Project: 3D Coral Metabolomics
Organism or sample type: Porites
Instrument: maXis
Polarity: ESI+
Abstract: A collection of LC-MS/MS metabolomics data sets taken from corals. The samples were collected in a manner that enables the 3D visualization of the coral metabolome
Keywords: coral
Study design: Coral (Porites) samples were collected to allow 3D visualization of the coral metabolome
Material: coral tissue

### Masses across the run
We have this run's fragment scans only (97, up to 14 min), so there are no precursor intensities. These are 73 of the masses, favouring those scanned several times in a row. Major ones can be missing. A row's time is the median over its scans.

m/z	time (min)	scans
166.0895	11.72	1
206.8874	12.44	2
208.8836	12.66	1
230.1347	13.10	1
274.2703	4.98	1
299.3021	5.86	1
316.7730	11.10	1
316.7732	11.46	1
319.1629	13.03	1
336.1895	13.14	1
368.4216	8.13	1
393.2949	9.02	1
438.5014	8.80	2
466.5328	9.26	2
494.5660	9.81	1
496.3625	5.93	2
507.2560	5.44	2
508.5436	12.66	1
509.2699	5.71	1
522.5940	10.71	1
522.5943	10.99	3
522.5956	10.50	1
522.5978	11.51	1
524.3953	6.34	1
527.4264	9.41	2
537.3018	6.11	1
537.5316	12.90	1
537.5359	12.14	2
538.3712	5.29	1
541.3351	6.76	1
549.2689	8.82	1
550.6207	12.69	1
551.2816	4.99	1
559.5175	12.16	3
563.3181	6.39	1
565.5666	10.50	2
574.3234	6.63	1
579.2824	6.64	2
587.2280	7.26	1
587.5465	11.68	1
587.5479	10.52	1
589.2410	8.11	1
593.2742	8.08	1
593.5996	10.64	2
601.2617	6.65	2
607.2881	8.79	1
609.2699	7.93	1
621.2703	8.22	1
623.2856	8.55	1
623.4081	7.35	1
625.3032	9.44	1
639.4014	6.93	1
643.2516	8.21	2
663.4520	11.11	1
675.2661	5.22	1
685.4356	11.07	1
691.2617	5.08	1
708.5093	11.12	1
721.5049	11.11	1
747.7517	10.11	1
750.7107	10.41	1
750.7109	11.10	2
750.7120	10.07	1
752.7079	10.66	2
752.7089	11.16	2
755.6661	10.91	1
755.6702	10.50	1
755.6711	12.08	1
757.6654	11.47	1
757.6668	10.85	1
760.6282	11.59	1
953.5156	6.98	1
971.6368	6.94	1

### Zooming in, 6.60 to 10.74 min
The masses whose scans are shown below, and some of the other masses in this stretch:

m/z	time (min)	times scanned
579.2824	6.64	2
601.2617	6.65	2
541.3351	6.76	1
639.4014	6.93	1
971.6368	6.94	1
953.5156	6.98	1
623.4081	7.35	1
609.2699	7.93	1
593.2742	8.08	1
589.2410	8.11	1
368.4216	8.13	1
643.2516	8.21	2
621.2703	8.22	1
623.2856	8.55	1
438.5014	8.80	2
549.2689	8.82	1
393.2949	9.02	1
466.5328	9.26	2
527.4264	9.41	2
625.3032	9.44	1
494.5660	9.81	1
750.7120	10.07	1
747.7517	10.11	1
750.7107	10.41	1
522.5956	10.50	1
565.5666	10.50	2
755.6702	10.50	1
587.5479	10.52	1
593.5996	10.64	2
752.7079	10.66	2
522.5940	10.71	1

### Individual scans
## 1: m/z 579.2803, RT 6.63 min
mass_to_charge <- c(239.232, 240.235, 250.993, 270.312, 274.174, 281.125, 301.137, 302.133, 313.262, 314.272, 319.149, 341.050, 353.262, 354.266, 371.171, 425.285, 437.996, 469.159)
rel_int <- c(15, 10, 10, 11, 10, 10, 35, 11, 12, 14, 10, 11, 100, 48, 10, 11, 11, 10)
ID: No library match. Formula candidates: C31H39N4O7+ 0.10.

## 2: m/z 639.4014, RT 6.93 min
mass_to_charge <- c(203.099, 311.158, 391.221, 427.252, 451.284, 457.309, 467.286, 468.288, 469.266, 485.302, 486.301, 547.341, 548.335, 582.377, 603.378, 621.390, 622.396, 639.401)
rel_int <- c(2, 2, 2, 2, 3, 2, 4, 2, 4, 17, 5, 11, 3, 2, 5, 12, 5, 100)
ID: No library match. Formula: undetermined. Precursor loses H2O to 621.390, 2 H2O to 603.378, C3H9NO2 to 548.335.

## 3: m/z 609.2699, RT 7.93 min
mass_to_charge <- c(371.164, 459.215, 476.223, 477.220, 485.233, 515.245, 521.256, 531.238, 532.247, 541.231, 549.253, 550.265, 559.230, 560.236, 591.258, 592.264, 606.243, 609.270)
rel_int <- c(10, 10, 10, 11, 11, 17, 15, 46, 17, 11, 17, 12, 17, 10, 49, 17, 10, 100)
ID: Best ion formula, uncertain: C35H37N4O6+. A better scan would help confirm this. Estimated probability 0.82.

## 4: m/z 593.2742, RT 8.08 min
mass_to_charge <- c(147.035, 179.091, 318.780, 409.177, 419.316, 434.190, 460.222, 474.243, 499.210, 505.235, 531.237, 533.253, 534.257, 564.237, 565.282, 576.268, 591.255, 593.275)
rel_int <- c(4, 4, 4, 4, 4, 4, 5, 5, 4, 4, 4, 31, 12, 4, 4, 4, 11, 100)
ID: Best ion formula, uncertain: C35H37N4O5+. A better scan would help confirm this. Estimated probability 0.76.

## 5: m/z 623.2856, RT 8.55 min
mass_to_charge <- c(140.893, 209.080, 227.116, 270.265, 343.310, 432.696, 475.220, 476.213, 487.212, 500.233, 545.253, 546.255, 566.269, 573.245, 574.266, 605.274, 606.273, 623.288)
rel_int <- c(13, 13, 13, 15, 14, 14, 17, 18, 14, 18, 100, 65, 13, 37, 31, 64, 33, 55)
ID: Best ion formula, uncertain: C36H39N4O6+. Estimated probability 0.61. Likely class: Tetrapyrroles and derivatives.

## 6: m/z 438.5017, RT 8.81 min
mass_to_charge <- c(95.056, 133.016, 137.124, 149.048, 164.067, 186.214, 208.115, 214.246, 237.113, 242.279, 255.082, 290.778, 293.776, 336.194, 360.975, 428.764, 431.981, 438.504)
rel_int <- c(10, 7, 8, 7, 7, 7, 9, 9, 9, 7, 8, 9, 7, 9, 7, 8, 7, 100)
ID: Best ion formula, uncertain: C30H64N+. A better scan would help confirm this.

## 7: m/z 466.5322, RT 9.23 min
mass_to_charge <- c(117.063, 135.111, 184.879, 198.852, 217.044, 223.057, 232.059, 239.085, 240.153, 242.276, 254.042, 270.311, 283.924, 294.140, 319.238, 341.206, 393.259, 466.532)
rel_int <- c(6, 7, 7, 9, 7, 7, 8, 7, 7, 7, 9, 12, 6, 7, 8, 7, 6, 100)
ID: Best ion formula, uncertain: C32H68N+. A better scan would help confirm this.

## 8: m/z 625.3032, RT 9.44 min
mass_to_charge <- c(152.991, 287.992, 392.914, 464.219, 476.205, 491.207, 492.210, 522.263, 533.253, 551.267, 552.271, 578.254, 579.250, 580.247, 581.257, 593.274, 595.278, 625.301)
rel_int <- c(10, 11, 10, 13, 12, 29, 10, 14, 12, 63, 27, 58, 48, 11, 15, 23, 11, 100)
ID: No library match. Formula: undetermined. Precursor loses CH4O to 593.274, C2H7N to 580.247.

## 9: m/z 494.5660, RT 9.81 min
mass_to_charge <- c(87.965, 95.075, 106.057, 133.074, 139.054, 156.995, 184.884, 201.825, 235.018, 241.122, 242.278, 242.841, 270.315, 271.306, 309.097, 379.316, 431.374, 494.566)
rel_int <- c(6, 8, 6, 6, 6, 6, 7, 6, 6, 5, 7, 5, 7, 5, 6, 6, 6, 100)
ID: Best ion formula, uncertain: C34H72N+. A better scan would help confirm this.

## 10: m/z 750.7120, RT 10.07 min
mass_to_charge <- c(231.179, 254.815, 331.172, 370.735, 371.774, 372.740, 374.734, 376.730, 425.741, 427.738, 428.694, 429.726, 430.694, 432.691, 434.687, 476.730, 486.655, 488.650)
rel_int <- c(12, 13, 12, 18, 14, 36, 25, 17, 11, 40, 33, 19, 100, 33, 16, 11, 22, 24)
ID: Best ion formula, uncertain: C51H92NO2+. Much of the strong signal is not assigned to this ion.

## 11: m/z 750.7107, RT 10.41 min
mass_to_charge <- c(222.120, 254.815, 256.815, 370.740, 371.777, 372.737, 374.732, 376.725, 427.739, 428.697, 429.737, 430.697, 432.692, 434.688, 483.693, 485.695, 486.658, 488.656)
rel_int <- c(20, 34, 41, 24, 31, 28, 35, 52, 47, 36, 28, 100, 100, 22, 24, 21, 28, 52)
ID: Best ion formula, uncertain: C51H92NO2+. Much of the strong signal is not assigned to this ion.

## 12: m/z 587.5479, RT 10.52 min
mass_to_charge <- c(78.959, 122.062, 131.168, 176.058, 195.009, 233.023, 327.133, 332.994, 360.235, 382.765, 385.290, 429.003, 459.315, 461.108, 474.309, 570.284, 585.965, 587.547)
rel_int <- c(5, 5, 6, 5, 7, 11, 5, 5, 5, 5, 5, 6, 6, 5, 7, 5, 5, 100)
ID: Best ion formula, uncertain: C36H72N2NaO2+. This ion alone may not settle the call.

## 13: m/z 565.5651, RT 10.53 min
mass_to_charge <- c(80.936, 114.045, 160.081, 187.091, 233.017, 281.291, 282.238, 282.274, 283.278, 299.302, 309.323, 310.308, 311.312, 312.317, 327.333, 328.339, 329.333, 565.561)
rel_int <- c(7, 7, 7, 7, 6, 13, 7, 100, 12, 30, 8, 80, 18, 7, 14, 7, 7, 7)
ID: Best ion formula, uncertain: C36H73N2O2+. Much of the strong signal is not assigned to this ion.

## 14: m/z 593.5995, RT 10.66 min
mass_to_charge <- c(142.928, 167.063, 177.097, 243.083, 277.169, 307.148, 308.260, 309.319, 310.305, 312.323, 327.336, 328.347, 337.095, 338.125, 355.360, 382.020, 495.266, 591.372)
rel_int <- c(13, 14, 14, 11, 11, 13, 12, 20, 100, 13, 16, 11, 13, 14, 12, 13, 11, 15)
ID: Best ion formula, uncertain: C38H77N2O2+. Much of the strong signal is not assigned to this ion.

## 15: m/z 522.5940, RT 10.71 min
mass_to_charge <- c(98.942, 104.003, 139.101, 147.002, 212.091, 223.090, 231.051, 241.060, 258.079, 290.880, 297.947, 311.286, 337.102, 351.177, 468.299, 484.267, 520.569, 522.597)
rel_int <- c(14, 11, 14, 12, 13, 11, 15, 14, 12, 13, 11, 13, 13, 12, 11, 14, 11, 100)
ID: Best ion formula, uncertain: C36H76N+. A better scan would help confirm this. Much of the strong signal is not assigned to this ion.

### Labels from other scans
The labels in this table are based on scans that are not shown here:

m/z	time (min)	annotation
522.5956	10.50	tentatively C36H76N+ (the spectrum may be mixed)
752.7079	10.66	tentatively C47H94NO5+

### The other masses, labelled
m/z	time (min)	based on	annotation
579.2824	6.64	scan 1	unknown
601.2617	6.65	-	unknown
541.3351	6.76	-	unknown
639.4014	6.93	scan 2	unknown
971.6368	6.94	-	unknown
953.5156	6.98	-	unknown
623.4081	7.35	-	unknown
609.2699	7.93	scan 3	tentatively C35H37N4O6+
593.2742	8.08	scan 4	tentatively C35H37N4O5+
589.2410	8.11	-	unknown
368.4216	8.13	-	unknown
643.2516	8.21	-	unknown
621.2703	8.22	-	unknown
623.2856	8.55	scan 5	tentatively C36H39N4O6+
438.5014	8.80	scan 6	tentatively C30H64N+
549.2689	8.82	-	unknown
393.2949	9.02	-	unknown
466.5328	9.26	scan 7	tentatively C32H68N+
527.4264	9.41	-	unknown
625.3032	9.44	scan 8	unknown
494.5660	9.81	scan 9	tentatively C34H72N+
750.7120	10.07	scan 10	tentatively C51H92NO2+ (the spectrum may be mixed)
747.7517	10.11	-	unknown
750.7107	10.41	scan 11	tentatively C51H92NO2+ (the spectrum may be mixed)
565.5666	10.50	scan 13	tentatively C36H73N2O2+ (the spectrum may be mixed)
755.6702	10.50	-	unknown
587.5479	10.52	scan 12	tentatively C36H72N2NaO2+
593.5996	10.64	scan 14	tentatively C38H77N2O2+ (the spectrum may be mixed)
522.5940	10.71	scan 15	tentatively C36H76N+ (the spectrum may be mixed)